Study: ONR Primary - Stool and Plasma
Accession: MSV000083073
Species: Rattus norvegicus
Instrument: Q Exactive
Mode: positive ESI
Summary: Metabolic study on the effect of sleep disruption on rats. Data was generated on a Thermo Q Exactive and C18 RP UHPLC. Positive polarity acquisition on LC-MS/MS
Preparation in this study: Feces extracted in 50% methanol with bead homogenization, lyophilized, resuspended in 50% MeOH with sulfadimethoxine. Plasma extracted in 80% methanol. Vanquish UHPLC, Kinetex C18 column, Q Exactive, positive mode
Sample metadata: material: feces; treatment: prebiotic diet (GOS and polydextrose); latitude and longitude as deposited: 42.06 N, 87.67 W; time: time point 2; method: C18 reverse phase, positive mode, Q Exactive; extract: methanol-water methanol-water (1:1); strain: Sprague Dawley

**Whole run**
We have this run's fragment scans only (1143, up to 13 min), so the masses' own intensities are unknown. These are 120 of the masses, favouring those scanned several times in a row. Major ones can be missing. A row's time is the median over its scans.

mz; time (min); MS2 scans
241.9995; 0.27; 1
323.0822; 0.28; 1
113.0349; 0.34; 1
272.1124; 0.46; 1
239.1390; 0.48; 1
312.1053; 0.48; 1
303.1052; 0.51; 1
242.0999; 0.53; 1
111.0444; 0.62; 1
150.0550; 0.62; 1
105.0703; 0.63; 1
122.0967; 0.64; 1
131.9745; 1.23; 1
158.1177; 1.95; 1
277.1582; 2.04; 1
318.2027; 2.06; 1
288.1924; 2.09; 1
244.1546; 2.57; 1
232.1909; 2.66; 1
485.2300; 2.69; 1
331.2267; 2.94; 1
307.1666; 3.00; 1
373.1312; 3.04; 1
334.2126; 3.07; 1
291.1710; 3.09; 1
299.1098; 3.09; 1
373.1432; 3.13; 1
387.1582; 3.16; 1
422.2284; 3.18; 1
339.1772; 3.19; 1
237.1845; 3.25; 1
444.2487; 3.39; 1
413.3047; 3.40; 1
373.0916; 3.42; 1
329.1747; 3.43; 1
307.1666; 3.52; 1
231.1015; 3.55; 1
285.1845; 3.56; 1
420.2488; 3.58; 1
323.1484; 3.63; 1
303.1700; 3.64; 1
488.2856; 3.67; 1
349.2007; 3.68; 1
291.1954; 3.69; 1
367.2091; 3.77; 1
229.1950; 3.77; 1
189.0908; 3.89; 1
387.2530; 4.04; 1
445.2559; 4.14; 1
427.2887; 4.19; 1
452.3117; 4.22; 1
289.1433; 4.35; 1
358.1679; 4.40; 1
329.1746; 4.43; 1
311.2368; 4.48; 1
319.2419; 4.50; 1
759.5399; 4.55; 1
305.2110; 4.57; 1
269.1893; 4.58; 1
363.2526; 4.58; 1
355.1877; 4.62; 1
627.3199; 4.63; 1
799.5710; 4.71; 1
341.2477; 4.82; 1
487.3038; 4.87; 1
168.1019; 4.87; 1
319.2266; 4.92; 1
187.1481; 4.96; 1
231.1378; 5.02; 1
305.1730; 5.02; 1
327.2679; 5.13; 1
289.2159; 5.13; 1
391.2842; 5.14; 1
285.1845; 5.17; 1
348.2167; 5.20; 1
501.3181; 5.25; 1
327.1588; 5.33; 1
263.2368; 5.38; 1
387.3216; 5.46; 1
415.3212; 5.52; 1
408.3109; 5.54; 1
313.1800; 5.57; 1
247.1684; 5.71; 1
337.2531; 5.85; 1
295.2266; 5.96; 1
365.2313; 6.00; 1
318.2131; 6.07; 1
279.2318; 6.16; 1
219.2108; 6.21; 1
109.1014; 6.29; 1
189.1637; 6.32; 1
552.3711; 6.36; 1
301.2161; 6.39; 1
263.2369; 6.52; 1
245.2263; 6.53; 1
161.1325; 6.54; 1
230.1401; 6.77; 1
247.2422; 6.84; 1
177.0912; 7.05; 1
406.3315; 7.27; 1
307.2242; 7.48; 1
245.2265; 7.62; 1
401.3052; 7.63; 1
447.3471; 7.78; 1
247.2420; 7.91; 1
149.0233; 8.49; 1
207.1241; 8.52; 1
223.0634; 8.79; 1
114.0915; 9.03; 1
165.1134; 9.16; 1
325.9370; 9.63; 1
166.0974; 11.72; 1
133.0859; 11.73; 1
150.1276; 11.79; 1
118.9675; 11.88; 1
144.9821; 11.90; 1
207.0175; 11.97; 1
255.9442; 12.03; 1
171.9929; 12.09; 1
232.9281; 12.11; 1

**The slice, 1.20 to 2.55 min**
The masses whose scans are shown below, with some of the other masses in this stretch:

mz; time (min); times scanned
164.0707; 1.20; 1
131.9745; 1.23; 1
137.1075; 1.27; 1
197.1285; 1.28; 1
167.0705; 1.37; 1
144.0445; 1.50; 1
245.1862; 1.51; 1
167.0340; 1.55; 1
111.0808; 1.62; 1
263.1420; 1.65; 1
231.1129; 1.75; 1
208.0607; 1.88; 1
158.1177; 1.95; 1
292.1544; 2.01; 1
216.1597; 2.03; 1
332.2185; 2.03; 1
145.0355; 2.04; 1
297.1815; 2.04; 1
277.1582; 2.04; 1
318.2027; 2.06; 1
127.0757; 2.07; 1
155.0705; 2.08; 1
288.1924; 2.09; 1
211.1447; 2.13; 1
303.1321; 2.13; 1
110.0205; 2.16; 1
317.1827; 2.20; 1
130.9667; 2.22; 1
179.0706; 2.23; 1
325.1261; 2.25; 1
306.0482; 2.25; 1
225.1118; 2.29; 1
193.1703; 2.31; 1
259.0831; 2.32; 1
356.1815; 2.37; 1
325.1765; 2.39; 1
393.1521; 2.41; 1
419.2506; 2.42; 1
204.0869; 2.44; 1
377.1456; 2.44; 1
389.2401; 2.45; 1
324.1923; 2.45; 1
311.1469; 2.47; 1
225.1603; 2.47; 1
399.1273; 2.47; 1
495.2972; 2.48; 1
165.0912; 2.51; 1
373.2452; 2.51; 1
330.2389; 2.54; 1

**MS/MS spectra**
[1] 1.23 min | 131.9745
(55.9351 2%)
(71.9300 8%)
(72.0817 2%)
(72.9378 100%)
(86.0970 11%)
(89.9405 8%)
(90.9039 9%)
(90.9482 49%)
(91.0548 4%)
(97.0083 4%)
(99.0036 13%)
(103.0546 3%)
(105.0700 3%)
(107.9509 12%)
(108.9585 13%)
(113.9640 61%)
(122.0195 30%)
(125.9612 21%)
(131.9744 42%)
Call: Likely inorganic or metal-containing ion. Estimated probability 0.80.

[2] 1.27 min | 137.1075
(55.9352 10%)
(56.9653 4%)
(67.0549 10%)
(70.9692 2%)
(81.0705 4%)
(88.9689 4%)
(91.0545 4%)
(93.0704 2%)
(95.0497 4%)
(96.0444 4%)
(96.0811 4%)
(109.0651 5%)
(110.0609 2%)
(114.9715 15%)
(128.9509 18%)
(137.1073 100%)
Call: Best ion formula, uncertain: C8H13N2+. May be an in-source fragment.

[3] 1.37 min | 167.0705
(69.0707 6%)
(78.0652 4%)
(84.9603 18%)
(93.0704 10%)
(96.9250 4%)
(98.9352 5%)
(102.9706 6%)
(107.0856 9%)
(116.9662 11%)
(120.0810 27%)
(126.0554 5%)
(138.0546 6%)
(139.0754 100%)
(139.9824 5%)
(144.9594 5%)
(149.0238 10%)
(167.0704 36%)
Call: Mass differences fit CO to 139.0754. Low-mass fragments fit 126.0554 C6H8NO2+, 107.0856 C8H11+, 93.0704 C7H9+. Formula candidates: C9H11O3+, score 0.38. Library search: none.

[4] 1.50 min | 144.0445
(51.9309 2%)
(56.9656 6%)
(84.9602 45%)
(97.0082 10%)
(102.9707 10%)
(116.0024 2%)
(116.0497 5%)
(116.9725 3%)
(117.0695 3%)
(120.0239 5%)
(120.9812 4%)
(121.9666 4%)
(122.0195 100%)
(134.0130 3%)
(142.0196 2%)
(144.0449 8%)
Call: Best ion formula, uncertain: C9H6NO+. This scan alone may not settle the call. Some main peaks are unassigned, so the spectrum may be mixed.

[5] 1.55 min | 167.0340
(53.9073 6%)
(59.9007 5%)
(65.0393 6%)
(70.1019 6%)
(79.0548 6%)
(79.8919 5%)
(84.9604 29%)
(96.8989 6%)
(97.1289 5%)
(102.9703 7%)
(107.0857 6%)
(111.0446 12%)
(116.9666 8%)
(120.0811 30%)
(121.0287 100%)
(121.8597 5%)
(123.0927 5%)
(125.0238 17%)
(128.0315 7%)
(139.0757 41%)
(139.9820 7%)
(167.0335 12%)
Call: Mass differences fit C2H2O to 125.0238, CH2O2 to 121.0287. Low-mass fragments fit 125.0238 C6H5O3+, 111.0446 C6H7O2+, 79.0548 C6H7+. No formula scored well. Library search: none.

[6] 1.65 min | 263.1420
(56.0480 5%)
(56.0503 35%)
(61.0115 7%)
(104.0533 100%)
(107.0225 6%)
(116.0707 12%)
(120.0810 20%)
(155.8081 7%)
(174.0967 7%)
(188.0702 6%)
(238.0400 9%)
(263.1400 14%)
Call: C11H23N2O3S+; most likely C11H22N2O3S as [M+H]+. No structure assigned. Estimated probability 0.94. Likely class: Carboxylic acids and derivatives.
Chance of each structure for C11H22N2O3S [M+H]+:
- methionylisoleucine, CCC(C)C(NC(=O)C(N)CCSC)C(=O)O (0.08)
- Met-Leu, CSCCC(N)C(=O)NC(CC(C)C)C(=O)O (0.03)
- other (0.89)
Fragment ions:
- 56.0503 C3H6N+
- 61.0115 C2H5S+
- 104.0533 C4H10NS+
- 116.0707 C5H10NO2+
- 120.0810 C8H10N+
- 263.1400 C11H23N2O3S+ (precursor)

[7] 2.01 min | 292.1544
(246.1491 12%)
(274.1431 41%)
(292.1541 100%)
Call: The ion is C16H22NO4+. This scan alone may not settle the call.

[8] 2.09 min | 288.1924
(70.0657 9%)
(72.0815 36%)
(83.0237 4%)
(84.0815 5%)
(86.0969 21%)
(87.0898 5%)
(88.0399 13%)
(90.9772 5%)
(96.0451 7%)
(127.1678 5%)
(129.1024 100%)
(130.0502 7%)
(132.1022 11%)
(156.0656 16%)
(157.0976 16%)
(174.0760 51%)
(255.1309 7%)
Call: C13H26N3O4+; most likely C13H25N3O4 as [M+H]+. No structure assigned. Another ion of the same compound would help confirm this. Estimated probability 0.79.
Fragment ions:
- 70.0657 C4H8N+
- 72.0815 C4H10N+
- 83.0237 C3H3N2O+
- 84.0815 C5H10N+
- 86.0969 C5H12N+
- 88.0399 C3H6NO2+
- 96.0451 C5H6NO+
- 129.1024 C6H13N2O+
- 130.0502 C5H8NO3+
- 132.1022 C6H14NO2+
- 156.0656 C7H10NO3+
- 157.0976 C7H13N2O2+
- 174.0760 C7H12NO4+

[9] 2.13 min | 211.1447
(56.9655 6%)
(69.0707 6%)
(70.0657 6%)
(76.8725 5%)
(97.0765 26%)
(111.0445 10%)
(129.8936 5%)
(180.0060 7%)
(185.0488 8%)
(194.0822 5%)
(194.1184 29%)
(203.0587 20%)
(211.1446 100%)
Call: Best ion formula, uncertain: C11H19N2O2+. This scan alone may not settle the call. Estimated probability 0.81.
Fragment ions:
- 69.0707 C5H9+
- 70.0657 C4H8N+
- 97.0765 C5H9N2+
- 111.0445 C6H7O2+
- 194.1184 C11H16NO2+ (NH3 lost)
- 211.1446 C11H19N2O2+ (precursor)

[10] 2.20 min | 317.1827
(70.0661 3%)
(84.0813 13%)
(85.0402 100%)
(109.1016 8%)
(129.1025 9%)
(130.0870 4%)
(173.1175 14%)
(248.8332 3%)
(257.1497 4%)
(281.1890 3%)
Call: Low-mass fragments fit 173.1175 C9H17O3+, 129.1025 C6H13N2O+, 109.1016 C8H13+, 85.0402 C3H5N2O+, 84.0813 C5H10N+. No formula scored well. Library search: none.

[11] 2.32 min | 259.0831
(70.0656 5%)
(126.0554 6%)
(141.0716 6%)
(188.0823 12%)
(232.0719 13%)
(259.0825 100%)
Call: C12H11N4O3+; most likely C12H10N4O3 as [M+H]+. No structure assigned. Estimated probability 0.91. Likely class: Pteridines and derivatives. This scan alone may not settle the call.
Chance of each structure for C12H10N4O3 [M+H]+:
- 8-methoxy-7-methyl-1H-benzo[g]pteridine-2,4-dione, COc1cc2nc3[nH]c(=O)[nH]c(=O)c3nc2cc1C (0.09)
- 11-hydroxylumichrome, Cc1cc2nc3[nH]c(=O)[nH]c(=O)c3nc2cc1CO (0.06)
- other (0.85)
Fragment ions:
- 126.0554 C6H8NO2+
- 188.0823 C10H10N3O+ (C2HNO2 lost)
- 232.0719 C11H10N3O3+ (HCN lost)
- 259.0825 C12H11N4O3+ (precursor)

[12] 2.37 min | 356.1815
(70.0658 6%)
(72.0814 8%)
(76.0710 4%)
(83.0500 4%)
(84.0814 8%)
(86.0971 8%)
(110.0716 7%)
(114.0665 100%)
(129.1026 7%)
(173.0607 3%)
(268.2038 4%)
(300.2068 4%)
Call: Low-mass fragments fit 129.1026 C6H13N2O+, 114.0665 C4H8N3O+, 110.0716 C5H8N3+. Formula candidates: C16H26N3O6+, score 0.15. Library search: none.

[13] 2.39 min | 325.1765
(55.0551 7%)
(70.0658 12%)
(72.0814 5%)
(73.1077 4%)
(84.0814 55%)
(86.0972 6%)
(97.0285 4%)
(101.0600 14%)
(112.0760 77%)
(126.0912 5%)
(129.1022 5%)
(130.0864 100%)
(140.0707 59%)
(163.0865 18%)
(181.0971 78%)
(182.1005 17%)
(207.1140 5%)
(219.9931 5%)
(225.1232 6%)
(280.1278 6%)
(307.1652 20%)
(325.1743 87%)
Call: Formula candidates: C16H25N2O5+, score 0.64. Top candidate: [M+H]+ of C16H24N2O5. If C16H25N2O5+: fragments: 307.1652 C16H23N2O4+, 225.1232 C11H17N2O3+, 207.1140 C11H15N2O2+, 181.0971 C9H13N2O2+, 163.0865 C9H11N2O+, 140.0707 C7H10NO2+, 130.0864 C6H12NO2+, 129.1022 C6H13N2O+, 126.0912 C7H12NO+, 112.0760 C6H10NO+, 101.0600 C5H9O2+, 97.0285 C5H5O2+, 86.0972 C5H12N+, 84.0814 C5H10N+, 72.0814 C4H10N+, 70.0658 C4H8N+, 55.0551 C4H7+. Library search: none.

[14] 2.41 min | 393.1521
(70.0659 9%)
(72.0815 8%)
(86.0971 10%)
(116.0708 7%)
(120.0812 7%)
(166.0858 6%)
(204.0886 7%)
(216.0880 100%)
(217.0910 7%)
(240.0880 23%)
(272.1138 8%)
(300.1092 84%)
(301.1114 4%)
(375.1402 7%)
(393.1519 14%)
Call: [M+H]+ of C16H20N6O6; best candidate, uncertain: COC(=O)NC(C(=O)OC)C(O)Cc1c(C)nc2n(C)c3nc[nH]c3c(=O)n12. Estimated probability 0.64. Likely class: Carboxylic acids and derivatives.
Chance of each structure for C16H20N6O6 [M+H]+:
- COC(=O)NC(C(=O)OC)C(O)Cc1c(C)nc2n(C)c3nc[nH]c3c(=O)n12 (0.64)
- COC(=O)NC(CC(O)c1c(C)nc2n(C)c3nc[nH]c3c(=O)n12)C(=O)OC (in silico) (0.03)
- other (0.33)
Fragment ions:
- 70.0659 C4H8N+
- 72.0815 C4H10N+
- 86.0971 C5H12N+
- 116.0708 C5H10NO2+
- 120.0812 C8H10N+
- 166.0858 C9H12NO2+
- 204.0886 C9H10N5O+
- 216.0880 C10H10N5O+
- 300.1092 C14H14N5O3+ (C2H7NO3 lost)
- 393.1519 C16H21N6O6+ (precursor)

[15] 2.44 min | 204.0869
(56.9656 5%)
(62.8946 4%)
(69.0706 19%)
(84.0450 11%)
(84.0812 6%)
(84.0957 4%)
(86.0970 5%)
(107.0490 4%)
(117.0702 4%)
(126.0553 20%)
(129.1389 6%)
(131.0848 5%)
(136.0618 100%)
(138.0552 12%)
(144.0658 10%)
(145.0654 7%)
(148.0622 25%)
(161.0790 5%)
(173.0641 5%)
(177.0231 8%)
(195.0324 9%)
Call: The ion is C8H14NO5+. This scan alone may not settle the call.

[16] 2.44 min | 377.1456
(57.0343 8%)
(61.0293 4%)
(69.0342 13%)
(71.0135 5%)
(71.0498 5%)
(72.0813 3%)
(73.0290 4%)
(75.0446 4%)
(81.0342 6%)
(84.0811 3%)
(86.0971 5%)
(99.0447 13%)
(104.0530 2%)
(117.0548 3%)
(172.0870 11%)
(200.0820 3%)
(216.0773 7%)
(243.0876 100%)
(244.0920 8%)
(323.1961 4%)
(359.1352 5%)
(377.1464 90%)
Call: C17H20N4O6, seen as [M+H]+. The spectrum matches Riboflavin, O=c1[nH]c(=O)nc2n(CC(O)C(O)C(O)CO)c3cc(C)c(C)cc3nc1-2 (MSI level 2). Class: Pteridines and derivatives.
Fragment ions:
- 57.0343 C3H5O+
- 61.0293 C2H5O2+
- 69.0342 C4H5O+
- 71.0135 C3H3O2+
- 71.0498 C4H7O+
- 73.0290 C3H5O2+
- 75.0446 C3H7O2+
- 81.0342 C5H5O+
- 99.0447 C5H7O2+
- 117.0548 C5H9O3+
- 172.0870 C10H10N3+
- 200.0820 C11H10N3O+
- 216.0773 C11H10N3O2+
- 359.1352 C17H19N4O5+ (H2O lost)
- 377.1464 C17H21N4O6+ (precursor)

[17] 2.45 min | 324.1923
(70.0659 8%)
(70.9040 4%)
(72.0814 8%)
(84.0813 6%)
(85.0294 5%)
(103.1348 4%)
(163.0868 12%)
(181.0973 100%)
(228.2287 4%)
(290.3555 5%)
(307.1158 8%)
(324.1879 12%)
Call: Low-mass fragments fit 84.0813 C5H10N+. Formula candidates: C16H26N3O4+, score 0.09. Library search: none.

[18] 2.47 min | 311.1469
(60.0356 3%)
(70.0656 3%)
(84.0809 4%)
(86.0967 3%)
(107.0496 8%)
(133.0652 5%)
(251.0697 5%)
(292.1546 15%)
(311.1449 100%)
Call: Low-mass fragments fit 107.0496 C7H7O+, 86.0967 C5H12N+, 84.0809 C5H10N+, 70.0656 C4H8N+. Possible markers: 86.0967 (leucine or isoleucine immonium), 84.0809 (lysine or pipecolate immonium), 70.0656 (proline immonium). No formula scored well. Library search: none.

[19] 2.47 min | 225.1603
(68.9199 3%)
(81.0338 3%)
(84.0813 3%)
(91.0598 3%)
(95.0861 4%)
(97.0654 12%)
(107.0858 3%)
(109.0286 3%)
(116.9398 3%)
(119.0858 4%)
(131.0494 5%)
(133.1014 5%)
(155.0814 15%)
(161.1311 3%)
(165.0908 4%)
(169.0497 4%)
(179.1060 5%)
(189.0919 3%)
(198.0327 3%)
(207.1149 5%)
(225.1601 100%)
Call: Best ion formula, uncertain: C12H21N2O2+. This scan alone may not settle the call. Estimated probability 0.56.
Fragment ions:
- 81.0338 C5H5O+
- 84.0813 C5H10N+
- 95.0861 C7H11+
- 97.0654 C6H9O+
- 107.0858 C8H11+
- 109.0286 C6H5O2+
- 119.0858 C9H11+
- 133.1014 C10H13+ (C2H8N2O2 lost)
- 155.0814 C7H11N2O2+ (C5H10 lost)
- 165.0908 C10H13O2+ (C2H8N2 lost)
- 179.1060 C11H15O2+ (CH6N2 lost)
- 225.1601 C12H21N2O2+ (precursor)

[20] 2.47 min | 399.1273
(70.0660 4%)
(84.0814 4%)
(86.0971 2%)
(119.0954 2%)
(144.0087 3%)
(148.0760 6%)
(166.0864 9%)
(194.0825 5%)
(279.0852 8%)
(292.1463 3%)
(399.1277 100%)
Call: Elutes with scan 16, and together they fit one molecule, C17H20N4O6, as [M+H]+ there and [M+Na]+ here. [M+Na]+ of C17H20N4O6, probably Riboflavin, Cc1cc2nc3c(=O)[nH]c(=O)nc-3n(CC(O)C(O)C(O)CO)c2cc1C. Estimated probability 0.82.
Chance of each structure for C17H20N4O6 [M+Na]+:
- Riboflavin, Cc1cc2nc3c(=O)[nH]c(=O)nc-3n(CC(O)C(O)C(O)CO)c2cc1C (0.82)
- other (0.18)
Fragment ions:
- 70.0660 C4H8N+
- 84.0814 C5H10N+
- 86.0971 C5H12N+
- 148.0760 C9H10NO+
- 166.0864 C9H12NO2+
- 194.0825 C11H11N2Na+•
- 399.1277 C17H20N4NaO6+ (precursor)

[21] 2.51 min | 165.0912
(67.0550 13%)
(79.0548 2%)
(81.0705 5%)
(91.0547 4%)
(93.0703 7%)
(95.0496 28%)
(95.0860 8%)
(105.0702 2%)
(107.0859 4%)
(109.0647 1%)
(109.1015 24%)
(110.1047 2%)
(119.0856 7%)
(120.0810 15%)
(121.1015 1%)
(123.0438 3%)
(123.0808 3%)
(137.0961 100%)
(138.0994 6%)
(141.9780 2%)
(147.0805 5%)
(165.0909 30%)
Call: Mass differences fit CO to 137.0961. Formula candidates: C10H13O2+, score 0.91. If C10H13O2+: peaks explained: 147.0805 C10H11O+, 137.0961 C9H13O+, 119.0856 C9H11+, 109.1015 C8H13+, 107.0859 C8H11+, 95.0860 C7H11+, 95.0496 C6H7O+, 93.0703 C7H9+, 91.0547 C7H7+, 81.0705 C6H9+, 67.0550 C5H7+. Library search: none.

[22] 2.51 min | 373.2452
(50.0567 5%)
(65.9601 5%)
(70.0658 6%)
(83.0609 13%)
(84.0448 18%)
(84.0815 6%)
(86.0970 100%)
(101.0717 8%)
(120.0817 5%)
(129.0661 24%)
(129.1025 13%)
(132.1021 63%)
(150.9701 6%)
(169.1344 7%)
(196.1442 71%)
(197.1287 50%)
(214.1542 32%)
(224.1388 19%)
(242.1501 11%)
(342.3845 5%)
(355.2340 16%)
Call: C17H33N4O5+; most likely C17H32N4O5 as [M+H]+. No structure assigned. Estimated probability 0.98.
Chance of each structure for C17H32N4O5 [M+H]+:
- Gln-Ile-Leu, CCC(C)C(NC(=O)C(N)CCC(N)=O)C(=O)NC(CC(C)C)C(=O)O (0.08)
- Gln-Leu-Ile, CCC(C)C(NC(=O)C(CC(C)C)NC(=O)C(N)CCC(N)=O)C(=O)O (0.05)
- Gln-Leu-Leu, CC(C)CC(NC(=O)C(CC(C)C)NC(=O)C(N)CCC(N)=O)C(=O)O (0.05)
- other (0.82)
Fragment ions:
- 70.0658 C4H8N+
- 83.0609 C4H7N2+
- 84.0448 C4H6NO+
- 84.0815 C5H10N+
- 86.0970 C5H12N+
- 101.0717 C4H9N2O+
- 120.0817 C8H10N+
- 129.0661 C5H9N2O2+
- 129.1025 C6H13N2O+
- 132.1021 C6H14NO2+
- 169.1344 C9H17N2O+
- 196.1442 C10H18N3O+
- 197.1287 C10H17N2O2+
- 224.1388 C11H18N3O2+
- 242.1501 C11H20N3O3+
- 355.2340 C17H31N4O4+ (H2O lost)

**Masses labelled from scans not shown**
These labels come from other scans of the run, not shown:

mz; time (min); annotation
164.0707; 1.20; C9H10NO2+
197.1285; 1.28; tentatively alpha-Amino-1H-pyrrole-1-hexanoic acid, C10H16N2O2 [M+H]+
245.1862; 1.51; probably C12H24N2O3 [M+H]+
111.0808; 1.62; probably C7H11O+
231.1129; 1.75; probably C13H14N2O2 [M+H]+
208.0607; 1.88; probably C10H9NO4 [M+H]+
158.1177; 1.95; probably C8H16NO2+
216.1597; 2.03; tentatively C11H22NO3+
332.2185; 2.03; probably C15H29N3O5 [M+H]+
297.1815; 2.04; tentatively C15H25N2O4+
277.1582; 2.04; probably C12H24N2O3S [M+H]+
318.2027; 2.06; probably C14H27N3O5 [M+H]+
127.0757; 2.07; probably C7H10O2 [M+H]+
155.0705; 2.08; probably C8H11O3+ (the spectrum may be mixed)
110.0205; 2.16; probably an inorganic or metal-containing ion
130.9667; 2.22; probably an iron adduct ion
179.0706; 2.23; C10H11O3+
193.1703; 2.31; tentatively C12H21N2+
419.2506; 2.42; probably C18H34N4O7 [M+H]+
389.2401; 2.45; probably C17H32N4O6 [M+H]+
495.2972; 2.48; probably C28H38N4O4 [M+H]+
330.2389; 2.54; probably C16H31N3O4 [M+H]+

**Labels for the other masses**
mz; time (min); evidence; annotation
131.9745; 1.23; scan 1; probably an inorganic or metal-containing ion
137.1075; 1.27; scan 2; tentatively C8H13N2+
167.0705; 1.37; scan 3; not assigned
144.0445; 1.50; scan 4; tentatively C9H6NO+ (the spectrum may be mixed)
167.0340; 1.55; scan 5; not assigned
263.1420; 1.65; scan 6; probably C11H22N2O3S [M+H]+
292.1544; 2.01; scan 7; probably C16H22NO4+
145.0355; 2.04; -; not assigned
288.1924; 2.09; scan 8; probably C13H25N3O4 [M+H]+
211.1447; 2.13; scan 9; tentatively C11H19N2O2+
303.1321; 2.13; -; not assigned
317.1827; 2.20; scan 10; not assigned
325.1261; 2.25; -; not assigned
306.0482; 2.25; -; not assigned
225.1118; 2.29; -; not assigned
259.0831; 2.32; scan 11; probably C12H10N4O3 [M+H]+
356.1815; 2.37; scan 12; not assigned
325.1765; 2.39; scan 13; not assigned
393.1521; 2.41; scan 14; tentatively COC(=O)NC(C(=O)OC)C(O)Cc1c(C)nc2n(C)c3nc[nH]c3c(=O)n12, C16H20N6O6 [M+H]+
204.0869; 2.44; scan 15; probably C8H14NO5+
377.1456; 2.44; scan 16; putatively Riboflavin, C17H20N4O6 [M+H]+
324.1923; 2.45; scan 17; not assigned
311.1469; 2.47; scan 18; not assigned
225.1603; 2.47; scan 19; tentatively C12H21N2O2+
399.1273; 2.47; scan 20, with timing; probably [M+Na]+ of the molecule that gives 377.1456 (putatively Riboflavin)
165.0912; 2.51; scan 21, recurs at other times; not assigned (perhaps background, or a peak's tail)
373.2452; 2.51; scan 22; probably C17H32N4O5 [M+H]+

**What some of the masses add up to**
- At 2.44 min, 2 masses probably come from one molecule, putatively Riboflavin (C17H20N4O6): 377.1456 [M+H]+ and 399.1273 [M+Na]+.